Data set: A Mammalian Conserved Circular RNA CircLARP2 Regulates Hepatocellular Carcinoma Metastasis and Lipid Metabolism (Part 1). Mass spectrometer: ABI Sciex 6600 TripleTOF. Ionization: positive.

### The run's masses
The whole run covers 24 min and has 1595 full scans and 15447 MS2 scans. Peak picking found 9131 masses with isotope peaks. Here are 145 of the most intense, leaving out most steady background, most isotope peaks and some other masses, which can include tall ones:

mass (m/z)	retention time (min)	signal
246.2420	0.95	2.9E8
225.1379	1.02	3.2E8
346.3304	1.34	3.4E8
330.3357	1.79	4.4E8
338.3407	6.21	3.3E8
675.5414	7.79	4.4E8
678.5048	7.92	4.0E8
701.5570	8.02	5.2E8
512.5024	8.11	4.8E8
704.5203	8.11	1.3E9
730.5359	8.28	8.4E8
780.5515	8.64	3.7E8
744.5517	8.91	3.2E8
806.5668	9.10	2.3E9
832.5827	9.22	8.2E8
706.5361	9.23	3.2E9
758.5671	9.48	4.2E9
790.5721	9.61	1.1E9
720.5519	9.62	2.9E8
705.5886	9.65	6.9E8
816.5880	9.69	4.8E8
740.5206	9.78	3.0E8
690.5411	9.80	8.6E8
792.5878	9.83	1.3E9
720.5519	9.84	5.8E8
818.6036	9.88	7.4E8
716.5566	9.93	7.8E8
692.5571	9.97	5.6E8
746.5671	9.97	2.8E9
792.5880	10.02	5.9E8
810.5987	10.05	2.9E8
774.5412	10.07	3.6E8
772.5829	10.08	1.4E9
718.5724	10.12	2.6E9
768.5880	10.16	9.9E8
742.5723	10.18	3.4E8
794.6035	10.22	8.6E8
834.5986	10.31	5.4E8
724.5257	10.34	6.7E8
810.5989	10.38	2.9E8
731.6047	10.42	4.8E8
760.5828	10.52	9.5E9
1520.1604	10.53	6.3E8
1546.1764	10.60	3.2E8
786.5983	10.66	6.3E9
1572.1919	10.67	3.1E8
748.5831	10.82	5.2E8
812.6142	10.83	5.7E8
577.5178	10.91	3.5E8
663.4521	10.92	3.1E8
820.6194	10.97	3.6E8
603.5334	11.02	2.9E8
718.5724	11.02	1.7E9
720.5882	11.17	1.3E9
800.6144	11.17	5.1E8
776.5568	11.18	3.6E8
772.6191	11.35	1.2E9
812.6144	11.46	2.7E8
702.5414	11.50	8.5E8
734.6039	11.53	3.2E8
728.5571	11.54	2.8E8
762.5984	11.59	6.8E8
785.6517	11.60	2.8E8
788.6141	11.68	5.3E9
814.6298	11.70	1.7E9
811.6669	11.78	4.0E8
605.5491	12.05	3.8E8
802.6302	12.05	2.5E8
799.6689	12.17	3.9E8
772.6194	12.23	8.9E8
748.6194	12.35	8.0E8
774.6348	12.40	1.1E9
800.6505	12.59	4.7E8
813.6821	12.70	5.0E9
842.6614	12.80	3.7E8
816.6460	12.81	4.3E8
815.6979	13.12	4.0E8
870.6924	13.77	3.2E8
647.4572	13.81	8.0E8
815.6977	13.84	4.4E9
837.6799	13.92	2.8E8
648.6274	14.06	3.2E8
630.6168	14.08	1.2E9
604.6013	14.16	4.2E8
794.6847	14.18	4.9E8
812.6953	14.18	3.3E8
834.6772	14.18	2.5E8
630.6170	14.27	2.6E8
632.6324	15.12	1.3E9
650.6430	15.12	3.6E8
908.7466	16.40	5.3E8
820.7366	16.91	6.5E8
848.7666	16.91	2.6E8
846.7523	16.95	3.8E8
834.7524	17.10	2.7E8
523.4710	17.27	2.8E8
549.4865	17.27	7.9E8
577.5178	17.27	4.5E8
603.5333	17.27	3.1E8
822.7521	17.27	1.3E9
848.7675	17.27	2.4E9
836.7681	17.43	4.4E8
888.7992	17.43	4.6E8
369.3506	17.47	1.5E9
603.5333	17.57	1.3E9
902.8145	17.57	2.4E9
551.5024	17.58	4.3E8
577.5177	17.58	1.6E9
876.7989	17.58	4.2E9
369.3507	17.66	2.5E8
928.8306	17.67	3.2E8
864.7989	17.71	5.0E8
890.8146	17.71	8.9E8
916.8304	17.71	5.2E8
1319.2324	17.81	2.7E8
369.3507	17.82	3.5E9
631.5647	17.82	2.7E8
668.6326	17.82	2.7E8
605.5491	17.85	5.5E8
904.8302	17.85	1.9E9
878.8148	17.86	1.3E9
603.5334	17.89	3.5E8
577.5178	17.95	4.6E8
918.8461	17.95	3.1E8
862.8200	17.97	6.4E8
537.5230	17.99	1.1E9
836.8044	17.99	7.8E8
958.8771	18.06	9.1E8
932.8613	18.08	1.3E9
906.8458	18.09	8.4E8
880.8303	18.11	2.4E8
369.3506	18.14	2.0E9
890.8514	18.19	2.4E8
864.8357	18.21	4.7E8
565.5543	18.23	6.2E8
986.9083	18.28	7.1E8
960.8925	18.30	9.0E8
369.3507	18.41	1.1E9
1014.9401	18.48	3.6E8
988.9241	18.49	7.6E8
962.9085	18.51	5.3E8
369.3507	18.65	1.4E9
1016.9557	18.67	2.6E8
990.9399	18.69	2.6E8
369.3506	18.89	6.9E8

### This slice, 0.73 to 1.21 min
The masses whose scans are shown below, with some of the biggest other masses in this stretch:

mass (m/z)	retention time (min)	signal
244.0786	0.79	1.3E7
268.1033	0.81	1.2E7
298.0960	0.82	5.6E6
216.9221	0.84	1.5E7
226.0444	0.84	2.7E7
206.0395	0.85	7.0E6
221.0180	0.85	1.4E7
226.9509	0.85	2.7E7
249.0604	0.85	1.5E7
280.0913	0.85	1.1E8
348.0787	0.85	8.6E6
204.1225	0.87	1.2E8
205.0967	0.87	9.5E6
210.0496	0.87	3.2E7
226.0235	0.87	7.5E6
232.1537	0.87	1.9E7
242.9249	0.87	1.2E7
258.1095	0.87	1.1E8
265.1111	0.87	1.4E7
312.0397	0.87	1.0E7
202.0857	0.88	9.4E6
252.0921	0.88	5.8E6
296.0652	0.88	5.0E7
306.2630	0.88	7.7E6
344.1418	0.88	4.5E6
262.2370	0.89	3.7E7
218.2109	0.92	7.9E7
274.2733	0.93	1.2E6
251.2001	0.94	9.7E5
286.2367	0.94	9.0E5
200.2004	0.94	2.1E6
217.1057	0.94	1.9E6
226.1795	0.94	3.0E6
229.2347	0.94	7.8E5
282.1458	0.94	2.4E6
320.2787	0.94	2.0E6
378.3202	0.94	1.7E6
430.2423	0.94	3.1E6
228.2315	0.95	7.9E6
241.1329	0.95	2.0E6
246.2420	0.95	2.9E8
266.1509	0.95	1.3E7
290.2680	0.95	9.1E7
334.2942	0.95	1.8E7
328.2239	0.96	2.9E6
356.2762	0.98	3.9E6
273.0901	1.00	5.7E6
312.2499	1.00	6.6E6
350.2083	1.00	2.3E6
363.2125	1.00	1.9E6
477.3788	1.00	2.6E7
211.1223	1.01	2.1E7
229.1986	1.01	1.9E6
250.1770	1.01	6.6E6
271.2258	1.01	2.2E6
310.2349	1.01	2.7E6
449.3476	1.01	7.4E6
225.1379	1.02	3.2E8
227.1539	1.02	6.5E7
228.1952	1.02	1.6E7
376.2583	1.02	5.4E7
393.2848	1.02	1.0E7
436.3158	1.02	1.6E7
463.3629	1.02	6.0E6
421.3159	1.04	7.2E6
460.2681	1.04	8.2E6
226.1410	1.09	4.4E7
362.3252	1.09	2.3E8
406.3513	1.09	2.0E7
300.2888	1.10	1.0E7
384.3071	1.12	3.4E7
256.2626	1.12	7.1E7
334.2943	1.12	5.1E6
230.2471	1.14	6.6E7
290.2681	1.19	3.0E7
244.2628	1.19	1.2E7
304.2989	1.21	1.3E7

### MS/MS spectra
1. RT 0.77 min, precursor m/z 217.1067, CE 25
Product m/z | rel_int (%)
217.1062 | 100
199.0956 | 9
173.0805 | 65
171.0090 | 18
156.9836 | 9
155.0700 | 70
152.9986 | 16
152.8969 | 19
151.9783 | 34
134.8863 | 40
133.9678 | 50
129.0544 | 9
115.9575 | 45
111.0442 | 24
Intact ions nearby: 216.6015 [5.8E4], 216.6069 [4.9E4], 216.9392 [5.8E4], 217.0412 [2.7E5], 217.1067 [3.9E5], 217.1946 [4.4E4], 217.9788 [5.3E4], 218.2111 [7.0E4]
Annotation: Ion formula probably C10H17O5+. The spectrum may be mixed.

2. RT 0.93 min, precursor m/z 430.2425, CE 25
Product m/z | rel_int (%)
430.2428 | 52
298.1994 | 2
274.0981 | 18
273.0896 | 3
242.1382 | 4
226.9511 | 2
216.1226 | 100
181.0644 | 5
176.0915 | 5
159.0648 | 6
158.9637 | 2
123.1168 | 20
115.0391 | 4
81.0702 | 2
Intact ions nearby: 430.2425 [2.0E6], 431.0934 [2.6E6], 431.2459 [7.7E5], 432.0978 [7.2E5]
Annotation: Likely COC(=O)CCC(=O)OCCN1C(C)(C)CC(OC(=O)CCC(=O)OC)CC1(C)C (C21H35NO8, [M+H]+).
Peaks:
  123.1168 = C9H15+
  159.0648 = C7H11O4+
  176.0915 = C7H14NO4+
  181.0644 = C13H9O+
  216.1226 = C10H18NO4+
  242.1382 = C12H20NO4+ loss of C9H16O4
  430.2428 = precursor
Ranked candidates for C21H35NO8 [M+H]+:
  COC(=O)CCC(=O)OCCN1C(C)(C)CC(OC(=O)CCC(=O)OC)CC1(C)C 75%
  not listed 25%

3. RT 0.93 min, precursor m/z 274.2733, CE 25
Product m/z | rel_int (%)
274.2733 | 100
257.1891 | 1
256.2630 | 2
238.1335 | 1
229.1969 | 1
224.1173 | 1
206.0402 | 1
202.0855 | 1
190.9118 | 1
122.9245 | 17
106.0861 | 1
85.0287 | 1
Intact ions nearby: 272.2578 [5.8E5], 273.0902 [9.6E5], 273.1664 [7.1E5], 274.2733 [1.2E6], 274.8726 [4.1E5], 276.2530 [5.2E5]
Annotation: Ion formula probably C16H36NO2+.

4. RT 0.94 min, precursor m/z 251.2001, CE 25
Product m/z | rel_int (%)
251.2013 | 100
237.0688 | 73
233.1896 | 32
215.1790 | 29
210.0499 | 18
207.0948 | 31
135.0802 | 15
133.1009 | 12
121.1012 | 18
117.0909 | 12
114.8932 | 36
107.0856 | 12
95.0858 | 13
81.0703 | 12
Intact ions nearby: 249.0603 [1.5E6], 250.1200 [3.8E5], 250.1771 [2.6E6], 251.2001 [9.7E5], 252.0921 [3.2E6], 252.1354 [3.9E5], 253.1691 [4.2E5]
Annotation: Composition C16H27O2+; not identified further.
Peaks:
  81.0703 = C6H9+ loss of C10H18O2
  95.0858 = C7H11+ loss of C9H16O2
  107.0856 = C8H11+ loss of C8H16O2
  117.0909 = C6H13O2+ loss of C10H14
  121.1012 = C9H13+ loss of C7H14O2
  133.1009 = C10H13+ loss of C6H14O2
  135.0802 = C9H11O+ loss of C7H16O
  215.1790 = C16H23+ loss of 2 H2O
  233.1896 = C16H25O+ loss of H2O
  251.2013 = precursor

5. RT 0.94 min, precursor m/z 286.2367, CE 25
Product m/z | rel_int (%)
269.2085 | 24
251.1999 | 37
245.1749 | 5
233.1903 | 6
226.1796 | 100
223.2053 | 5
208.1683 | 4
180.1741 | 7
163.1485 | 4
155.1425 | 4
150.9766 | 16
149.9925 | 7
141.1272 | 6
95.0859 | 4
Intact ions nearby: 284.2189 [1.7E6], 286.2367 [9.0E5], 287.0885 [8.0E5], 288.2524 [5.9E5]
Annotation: Ion formula probably C16H32NO3+.
Peaks:
  141.1272 = C9H17O+ loss of C7H15NO2
  180.1741 = C12H22N+ loss of C4H10O3
  223.2053 = C15H27O+ loss of CH5NO2
  226.1796 = C13H24NO2+ loss of C3H8O
  233.1903 = C16H25O+ loss of 2 H2O + NH3
  251.1999 = C16H27O2+ loss of H2O + NH3

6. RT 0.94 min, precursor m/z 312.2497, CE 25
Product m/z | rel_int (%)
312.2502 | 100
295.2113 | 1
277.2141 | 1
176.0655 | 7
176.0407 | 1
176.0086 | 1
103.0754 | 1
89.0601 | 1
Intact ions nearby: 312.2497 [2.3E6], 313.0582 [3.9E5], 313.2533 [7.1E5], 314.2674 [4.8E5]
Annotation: Composition C16H35NNaO3+; not identified further. Another ion of the same compound would help confirm this.

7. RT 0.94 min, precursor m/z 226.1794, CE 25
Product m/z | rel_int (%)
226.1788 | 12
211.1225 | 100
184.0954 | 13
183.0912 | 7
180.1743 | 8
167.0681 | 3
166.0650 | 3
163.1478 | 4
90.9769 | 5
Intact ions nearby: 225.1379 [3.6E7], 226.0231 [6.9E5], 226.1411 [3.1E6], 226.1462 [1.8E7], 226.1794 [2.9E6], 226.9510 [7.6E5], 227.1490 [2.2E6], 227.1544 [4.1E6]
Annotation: Ion formula probably C13H24NO2+. Another ion of the same compound would help confirm this. The spectrum may be mixed.

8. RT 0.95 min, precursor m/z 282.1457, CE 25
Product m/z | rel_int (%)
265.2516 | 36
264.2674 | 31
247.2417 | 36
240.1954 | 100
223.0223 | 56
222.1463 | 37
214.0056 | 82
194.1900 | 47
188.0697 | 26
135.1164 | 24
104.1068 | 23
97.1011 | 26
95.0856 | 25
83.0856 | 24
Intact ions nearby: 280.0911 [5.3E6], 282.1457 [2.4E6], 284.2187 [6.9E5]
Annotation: Composition C13H25KNO3+; not identified further. Another ion of the same compound would help confirm this.

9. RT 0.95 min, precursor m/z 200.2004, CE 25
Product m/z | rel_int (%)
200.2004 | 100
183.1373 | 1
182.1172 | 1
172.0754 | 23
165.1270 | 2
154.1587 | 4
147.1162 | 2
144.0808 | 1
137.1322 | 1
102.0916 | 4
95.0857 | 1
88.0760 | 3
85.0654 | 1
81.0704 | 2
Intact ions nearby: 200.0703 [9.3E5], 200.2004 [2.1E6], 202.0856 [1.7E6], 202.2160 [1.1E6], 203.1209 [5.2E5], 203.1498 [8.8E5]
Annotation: C12H26NO+; most likely C12H25NO as [M+H]+. No structure assigned.

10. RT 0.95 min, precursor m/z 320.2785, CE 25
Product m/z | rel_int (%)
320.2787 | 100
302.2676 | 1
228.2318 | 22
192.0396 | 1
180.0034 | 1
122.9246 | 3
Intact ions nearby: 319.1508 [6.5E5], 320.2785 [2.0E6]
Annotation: Composition C17H38NO4+; not identified further.
Peaks:
  228.2318 = C14H30NO+ loss of C3H8O3
  320.2787 = precursor
Ranked candidates for C17H37NO4 [M+H]+:
  3-[2,3-dihydroxypropyl(undecyl)amino]propane-1,2-diol, CCCCCCCCCCCN(CC(O)CO)CC(O)CO 12%
  5-(dodecylamino)pentane-1,2,3,4-tetrol, CCCCCCCCCCCCNCC(O)C(O)C(O)CO 4%
  not listed 84%

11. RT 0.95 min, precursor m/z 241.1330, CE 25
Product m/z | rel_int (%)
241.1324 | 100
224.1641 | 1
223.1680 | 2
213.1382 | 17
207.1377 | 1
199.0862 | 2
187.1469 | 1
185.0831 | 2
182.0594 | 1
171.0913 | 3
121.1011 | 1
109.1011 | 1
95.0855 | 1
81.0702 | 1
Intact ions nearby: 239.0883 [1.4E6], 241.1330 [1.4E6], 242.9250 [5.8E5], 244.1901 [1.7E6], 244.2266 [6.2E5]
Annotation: Composition C15H17N2O+; not identified further.
Peaks:
  81.0702 = C6H9+ loss of C9H8N2O
  95.0855 = C7H11+ loss of C8H6N2O
  109.1011 = C8H13+ loss of C7H4N2O
  121.1011 = C9H13+ loss of C6H4N2O
  171.0913 = C11H11N2+ loss of C4H6O
  182.0594 = C12H8NO+ loss of C3H9N
  199.0862 = C12H11N2O+ loss of C3H6
  213.1382 = C14H17N2+ loss of CO
  241.1324 = precursor

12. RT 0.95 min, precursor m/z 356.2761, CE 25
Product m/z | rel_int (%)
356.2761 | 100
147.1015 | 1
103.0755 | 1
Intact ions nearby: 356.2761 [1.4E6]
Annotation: C18H39NNaO4+; most likely C18H39NO4 as [M+Na]+. No structure assigned. Another ion of the same compound would help confirm this.
Peaks:
  103.0755 = C5H11O2+
  147.1015 = C7H15O3+
  356.2761 = precursor

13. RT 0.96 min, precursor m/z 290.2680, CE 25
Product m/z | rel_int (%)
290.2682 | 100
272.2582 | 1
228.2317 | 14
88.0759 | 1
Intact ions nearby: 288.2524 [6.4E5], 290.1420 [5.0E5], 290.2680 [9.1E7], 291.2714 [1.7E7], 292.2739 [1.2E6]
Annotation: C16H36NO3+; most likely C16H35NO3 as [M+H]+. No structure assigned.
Peaks:
  88.0759 = C4H10NO+
  228.2317 = C14H30NO+ loss of C2H6O2
  272.2582 = C16H34NO2+ loss of H2O
  290.2682 = precursor
Ranked candidates for C16H35NO3 [M+H]+:
  N,N-bis(2-hydroxyethyl)dodecan-1-amine oxide, CCCCCCCCCCCC[N+]([O-])(CCO)CCO 23%
  2-[decyl-[2-(2-hydroxyethoxy)ethyl]amino]ethanol, CCCCCCCCCCN(CCO)CCOCCO 21%
  1-[bis(2-hydroxyethyl)amino]dodecan-2-ol, CCCCCCCCCCC(O)CN(CCO)CCO 5%
  not listed 51%

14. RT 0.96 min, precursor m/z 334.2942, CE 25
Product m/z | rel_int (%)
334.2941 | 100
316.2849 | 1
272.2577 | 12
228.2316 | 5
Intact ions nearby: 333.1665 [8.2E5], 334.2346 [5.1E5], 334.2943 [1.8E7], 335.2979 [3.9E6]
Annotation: Appears at about the same time as scan 12, and the two masses fit one molecule, C18H39NO4, as [M+Na]+ there and [M+H]+ here. So this ion is probably C18H40NO4+.
Peaks:
  228.2316 = C14H30NO+ loss of C4H10O3
  272.2577 = C16H34NO2+ loss of C2H6O2
  316.2849 = C18H38NO3+ loss of H2O
  334.2941 = precursor
Ranked candidates for C18H39NO4 [M+H]+:
  2-[2-[decyl-[2-(2-hydroxyethoxy)ethyl]amino]ethoxy]ethanol, CCCCCCCCCCN(CCOCCO)CCOCCO 45%
  OCCCCCCCCCCCCN(CCO)CCOCCO (in silico) 5%
  not listed 50%

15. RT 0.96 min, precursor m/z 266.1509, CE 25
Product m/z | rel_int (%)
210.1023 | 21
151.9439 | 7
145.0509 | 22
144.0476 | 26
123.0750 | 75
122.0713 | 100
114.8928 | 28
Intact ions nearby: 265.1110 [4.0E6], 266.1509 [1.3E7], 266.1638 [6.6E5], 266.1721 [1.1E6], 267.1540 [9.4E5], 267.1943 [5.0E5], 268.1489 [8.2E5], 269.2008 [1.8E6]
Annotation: Composition C13H25KNO2+; not identified further. Another ion of the same compound would help confirm this.

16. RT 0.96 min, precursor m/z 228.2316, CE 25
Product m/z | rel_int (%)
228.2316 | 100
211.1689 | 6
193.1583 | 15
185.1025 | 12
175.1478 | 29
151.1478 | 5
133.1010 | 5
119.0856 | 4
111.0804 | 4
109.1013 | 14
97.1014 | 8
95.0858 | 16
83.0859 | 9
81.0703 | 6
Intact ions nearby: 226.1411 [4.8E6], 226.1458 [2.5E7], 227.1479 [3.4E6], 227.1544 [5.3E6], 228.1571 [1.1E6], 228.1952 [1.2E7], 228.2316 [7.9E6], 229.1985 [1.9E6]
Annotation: Comes out with scan 13, which has this ion among its fragments, so it may be a piece formed before the scan. Without that clue: Composition C14H30NO+; not identified further. Another ion of the same compound would help confirm this. The spectrum may be mixed.

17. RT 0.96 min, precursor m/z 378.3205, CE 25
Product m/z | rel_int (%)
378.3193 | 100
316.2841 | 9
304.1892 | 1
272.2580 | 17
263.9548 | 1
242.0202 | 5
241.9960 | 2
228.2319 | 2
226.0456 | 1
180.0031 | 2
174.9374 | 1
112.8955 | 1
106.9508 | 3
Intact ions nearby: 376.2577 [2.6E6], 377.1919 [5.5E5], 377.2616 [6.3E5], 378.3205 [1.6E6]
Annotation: Tentative formulas, best first: C20H44NO5+ 0.72. Under C20H44NO5+: assigned product ions: 316.2841 C18H38NO3+, 272.2580 C16H34NO2+, 228.2319 C14H30NO+.

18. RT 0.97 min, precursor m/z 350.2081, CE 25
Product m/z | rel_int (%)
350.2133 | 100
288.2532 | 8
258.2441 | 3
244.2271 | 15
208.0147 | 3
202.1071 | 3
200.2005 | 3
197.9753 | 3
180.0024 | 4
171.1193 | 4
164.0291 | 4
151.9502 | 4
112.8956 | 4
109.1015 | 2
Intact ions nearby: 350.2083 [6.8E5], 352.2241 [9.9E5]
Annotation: Fragments with one fitting formula: 109.1015 C8H13+.

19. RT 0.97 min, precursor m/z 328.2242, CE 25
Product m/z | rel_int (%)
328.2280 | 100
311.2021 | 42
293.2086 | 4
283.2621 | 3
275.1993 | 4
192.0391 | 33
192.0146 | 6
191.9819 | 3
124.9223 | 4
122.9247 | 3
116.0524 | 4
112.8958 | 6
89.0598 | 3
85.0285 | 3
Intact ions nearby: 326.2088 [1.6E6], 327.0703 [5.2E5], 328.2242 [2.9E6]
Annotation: Comes out with scan 13, and together they fit one molecule, C16H35NO3, as [M+H]+ there and [M+K]+ here. Without that clue: Fragments with one fitting formula: 89.0598 C4H9O2+, 85.0285 C4H5O2+.

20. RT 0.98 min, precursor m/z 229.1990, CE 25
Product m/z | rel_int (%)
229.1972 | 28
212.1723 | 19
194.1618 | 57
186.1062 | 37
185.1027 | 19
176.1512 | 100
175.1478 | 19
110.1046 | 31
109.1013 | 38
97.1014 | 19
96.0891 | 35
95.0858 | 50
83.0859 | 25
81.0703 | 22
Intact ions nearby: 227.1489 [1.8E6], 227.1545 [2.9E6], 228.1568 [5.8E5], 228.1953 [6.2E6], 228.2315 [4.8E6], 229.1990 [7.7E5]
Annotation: Composition C13H26NO2+; not identified further. What was isolated is the M+1 isotope of that ion.

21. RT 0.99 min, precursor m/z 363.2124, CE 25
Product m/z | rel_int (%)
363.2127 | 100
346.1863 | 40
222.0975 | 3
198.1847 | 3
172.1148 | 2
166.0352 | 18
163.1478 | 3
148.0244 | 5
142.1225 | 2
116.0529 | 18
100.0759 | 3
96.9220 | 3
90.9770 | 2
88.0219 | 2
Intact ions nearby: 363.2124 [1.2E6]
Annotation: Tentative formulas, best first: C17H35N2O2S2+ 0.33. Mass differences fit NH3 to 346.1863. Fragments with one fitting formula: 163.1478 C12H19+, 142.1225 C8H16NO+, 100.0759 C5H10NO+.

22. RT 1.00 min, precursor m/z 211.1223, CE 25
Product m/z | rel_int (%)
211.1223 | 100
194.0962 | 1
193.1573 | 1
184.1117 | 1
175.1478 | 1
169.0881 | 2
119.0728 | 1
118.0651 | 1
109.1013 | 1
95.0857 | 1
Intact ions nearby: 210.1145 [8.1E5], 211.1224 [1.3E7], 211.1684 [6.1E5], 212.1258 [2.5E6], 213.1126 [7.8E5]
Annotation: C14H15N2+; most likely C14H14N2 as [M+H]+. No structure assigned.
Peaks:
  95.0857 = C7H11+ loss of C7H4N2
  118.0651 = C8H8N+ loss of C6H7N
  119.0728 = C8H9N+•
  169.0881 = C12H11N+•
  184.1117 = C13H14N+ loss of HCN
  194.0962 = C14H12N+ loss of NH3
  211.1223 = precursor
Ranked candidates for C14H14N2 [M+H]+:
  4-[(E)-2-(4-aminophenyl)ethenyl]aniline, Nc1ccc(C=Cc2ccc(N)cc2)cc1 15%
  4-(ethylideneamino)-N-phenylaniline, CC=Nc1ccc(Nc2ccccc2)cc1 5%
  not listed 80%

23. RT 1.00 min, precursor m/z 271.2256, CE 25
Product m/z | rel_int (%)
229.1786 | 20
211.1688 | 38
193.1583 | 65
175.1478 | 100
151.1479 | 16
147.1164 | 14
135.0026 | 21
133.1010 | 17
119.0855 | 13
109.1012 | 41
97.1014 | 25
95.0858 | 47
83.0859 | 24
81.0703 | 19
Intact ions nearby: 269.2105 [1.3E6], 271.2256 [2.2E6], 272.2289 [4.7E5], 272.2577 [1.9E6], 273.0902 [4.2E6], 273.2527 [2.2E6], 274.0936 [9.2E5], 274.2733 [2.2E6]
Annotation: C16H31O3+; most likely C16H30O3 as [M+H]+. No structure assigned.
Peaks:
  81.0703 = C6H9+ loss of C10H22O3
  83.0859 = C6H11+ loss of C10H20O3
  95.0858 = C7H11+ loss of C9H20O3
  97.1014 = C7H13+ loss of C9H18O3
  109.1012 = C8H13+ loss of C8H18O3
  119.0855 = C9H11+
  133.1010 = C10H13+
  147.1164 = C11H15+
  151.1479 = C11H19+ loss of C5H12O3
  175.1478 = C13H19+
  193.1583 = C13H21O+
  211.1688 = C13H23O2+ loss of C3H8O

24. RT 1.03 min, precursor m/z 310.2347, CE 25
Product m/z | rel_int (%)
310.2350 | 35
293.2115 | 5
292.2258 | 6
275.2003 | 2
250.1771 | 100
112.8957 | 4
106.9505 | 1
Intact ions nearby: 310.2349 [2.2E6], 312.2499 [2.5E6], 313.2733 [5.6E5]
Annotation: Ion formula probably C16H33NNaO3+. Another ion of the same compound would help confirm this.
Peaks:
  250.1771 = C13H25NNaO2+ loss of C3H8O
  292.2258 = C16H31NNaO2+ loss of H2O
  310.2350 = precursor

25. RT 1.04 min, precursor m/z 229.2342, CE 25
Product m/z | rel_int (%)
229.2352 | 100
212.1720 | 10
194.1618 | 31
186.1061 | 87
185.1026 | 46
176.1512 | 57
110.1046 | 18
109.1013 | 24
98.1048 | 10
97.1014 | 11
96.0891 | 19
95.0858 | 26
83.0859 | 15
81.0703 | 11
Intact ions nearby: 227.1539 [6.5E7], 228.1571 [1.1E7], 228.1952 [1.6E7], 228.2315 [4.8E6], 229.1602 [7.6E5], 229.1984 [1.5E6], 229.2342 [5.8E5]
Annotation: Unknown. The spectrum may be mixed.

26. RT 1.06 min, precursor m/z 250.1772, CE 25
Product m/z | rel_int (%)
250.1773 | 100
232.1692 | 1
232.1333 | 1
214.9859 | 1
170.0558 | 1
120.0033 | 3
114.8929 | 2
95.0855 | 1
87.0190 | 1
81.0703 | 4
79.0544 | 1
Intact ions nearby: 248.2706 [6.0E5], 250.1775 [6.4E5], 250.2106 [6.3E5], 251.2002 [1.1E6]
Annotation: Composition C13H25NNaO2+; not identified further. Another ion of the same compound would help confirm this.

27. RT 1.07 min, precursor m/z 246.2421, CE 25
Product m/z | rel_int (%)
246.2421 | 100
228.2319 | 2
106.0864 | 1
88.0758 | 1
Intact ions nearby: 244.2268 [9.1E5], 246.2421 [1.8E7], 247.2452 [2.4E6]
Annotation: Composition C14H32NO2+; not identified further.
Peaks:
  228.2319 = C14H30NO+ loss of H2O
  246.2421 = precursor

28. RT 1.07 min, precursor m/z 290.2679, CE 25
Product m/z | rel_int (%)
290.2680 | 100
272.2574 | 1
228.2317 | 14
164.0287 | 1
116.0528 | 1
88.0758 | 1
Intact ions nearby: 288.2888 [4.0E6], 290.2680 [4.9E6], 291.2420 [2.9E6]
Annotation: C16H36NO3+; most likely C16H35NO3 as [M+H]+. No structure assigned.
Peaks:
  88.0758 = C4H10NO+
  228.2317 = C14H30NO+ loss of C2H6O2
  290.2680 = precursor
Ranked candidates for C16H35NO3 [M+H]+:
  N,N-bis(2-hydroxyethyl)dodecan-1-amine oxide, CCCCCCCCCCCC[N+]([O-])(CCO)CCO 23%
  2-[decyl-[2-(2-hydroxyethoxy)ethyl]amino]ethanol, CCCCCCCCCCN(CCO)CCOCCO 21%
  1-[bis(2-hydroxyethyl)amino]dodecan-2-ol, CCCCCCCCCCC(O)CN(CCO)CCO 5%
  not listed 51%

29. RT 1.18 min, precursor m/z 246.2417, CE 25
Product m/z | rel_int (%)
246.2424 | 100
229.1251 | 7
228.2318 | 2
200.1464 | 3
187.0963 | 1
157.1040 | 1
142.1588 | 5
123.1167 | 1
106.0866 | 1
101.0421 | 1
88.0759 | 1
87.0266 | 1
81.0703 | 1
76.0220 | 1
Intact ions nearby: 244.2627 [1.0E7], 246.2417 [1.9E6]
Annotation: Composition C14H32NO2+; not identified further. A better scan would help confirm this.

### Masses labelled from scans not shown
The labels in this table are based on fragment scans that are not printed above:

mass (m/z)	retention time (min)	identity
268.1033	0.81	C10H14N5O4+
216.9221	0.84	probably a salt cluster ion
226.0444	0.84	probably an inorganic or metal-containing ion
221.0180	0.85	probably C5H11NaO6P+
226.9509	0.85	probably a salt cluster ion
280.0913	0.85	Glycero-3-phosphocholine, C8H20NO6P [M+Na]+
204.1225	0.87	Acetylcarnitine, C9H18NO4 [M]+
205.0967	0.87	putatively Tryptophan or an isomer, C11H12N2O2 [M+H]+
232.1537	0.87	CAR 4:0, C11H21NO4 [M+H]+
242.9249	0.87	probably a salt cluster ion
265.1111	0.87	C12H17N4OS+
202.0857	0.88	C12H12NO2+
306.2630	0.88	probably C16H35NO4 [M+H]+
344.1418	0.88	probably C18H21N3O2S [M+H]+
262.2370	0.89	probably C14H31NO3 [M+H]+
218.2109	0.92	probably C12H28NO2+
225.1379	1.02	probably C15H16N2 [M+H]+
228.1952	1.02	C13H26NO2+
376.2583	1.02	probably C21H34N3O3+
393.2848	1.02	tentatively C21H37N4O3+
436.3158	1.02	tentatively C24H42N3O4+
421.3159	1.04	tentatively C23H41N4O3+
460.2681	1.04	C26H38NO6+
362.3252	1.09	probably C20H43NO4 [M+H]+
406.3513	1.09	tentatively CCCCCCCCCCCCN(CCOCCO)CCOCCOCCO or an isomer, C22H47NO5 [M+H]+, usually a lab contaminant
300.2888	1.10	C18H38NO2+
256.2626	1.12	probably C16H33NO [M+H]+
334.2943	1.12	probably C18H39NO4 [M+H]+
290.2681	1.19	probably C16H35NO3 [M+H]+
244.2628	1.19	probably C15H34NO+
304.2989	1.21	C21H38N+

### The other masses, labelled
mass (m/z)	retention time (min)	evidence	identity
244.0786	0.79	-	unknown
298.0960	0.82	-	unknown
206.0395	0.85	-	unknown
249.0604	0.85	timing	probably [M+2Na-H]+ of the molecule that gives 205.0967 (putatively Tryptophan or an isomer)
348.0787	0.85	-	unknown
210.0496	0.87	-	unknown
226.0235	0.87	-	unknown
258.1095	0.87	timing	probably [M+H]+ of the molecule that gives 280.0913 (Glycero-3-phosphocholine)
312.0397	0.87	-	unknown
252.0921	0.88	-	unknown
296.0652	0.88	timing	probably [M+K]+ of the molecule that gives 280.0913 (Glycero-3-phosphocholine)
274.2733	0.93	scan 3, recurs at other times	tentatively C16H36NO2+ (perhaps background, or a peak's tail)
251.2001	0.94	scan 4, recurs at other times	C16H27O2+ (perhaps background, or a peak's tail)
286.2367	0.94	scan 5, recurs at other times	tentatively C16H32NO3+ (perhaps background, or a peak's tail)
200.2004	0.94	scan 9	probably C12H25NO [M+H]+
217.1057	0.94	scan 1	tentatively C10H17O5+ (the spectrum may be mixed)
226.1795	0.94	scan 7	tentatively C13H24NO2+ (the spectrum may be mixed)
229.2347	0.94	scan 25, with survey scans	probably an isotope peak of 228.2315
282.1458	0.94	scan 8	probably C13H25KNO3+
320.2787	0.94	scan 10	C17H38NO4+
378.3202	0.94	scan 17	unknown
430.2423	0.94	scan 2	likely COC(=O)CCC(=O)OCCN1C(C)(C)CC(OC(=O)CCC(=O)OC)CC1(C)C, C21H35NO8 [M+H]+, usually a lab contaminant
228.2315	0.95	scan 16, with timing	C14H30NO+, probably an in-source fragment of the molecule that gives 290.2680 (C16H35NO3)
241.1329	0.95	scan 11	C15H17N2O+
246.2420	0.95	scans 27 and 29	C14H32NO2+
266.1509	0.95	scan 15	probably C13H25KNO2+
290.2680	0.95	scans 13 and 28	probably C16H35NO3 [M+H]+
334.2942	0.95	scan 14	probably C18H39NO4 [M+H]+
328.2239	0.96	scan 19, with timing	probably [M+K]+ of the molecule that gives 290.2680 (C16H35NO3)
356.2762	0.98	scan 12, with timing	probably [M+Na]+ of the molecule that gives 334.2942 (C18H39NO4)
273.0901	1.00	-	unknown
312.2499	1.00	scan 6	probably C16H35NNaO3+
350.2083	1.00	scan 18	unknown
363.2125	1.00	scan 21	unknown
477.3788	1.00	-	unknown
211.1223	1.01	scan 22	probably C14H14N2 [M+H]+
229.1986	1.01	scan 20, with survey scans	probably an isotope peak of 228.1952
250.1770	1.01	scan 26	probably C13H25NNaO2+
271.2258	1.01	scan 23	probably C16H30O3 [M+H]+
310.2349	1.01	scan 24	tentatively C16H33NNaO3+
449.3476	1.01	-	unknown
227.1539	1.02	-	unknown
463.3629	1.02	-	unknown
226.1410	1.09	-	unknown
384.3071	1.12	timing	probably [M+Na]+ of the molecule that gives 362.3252 (C20H43NO4)
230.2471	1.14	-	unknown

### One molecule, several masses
- At 0.85 min, 3 masses probably come from one molecule, Glycero-3-phosphocholine (C8H20NO6P): 280.0913 [M+Na]+, 258.1095 [M+H]+ and 296.0652 [M+K]+.
- At 0.87 min, 2 masses probably come from one molecule, putatively Tryptophan or an isomer (C11H12N2O2): 205.0967 [M+H]+ and 249.0604 [M+2Na-H]+.
- At 0.95 min, 3 masses probably come from one molecule, C16H35NO3: 290.2680 [M+H]+, 328.2239 [M+K]+ and 228.2315 fragment.
- At 0.95 min, 2 masses probably come from one molecule, C18H39NO4: 334.2942 [M+H]+ and 356.2762 [M+Na]+.
- At 1.09 min, 2 masses probably come from one molecule, C20H43NO4: 362.3252 [M+H]+ and 384.3071 [M+Na]+.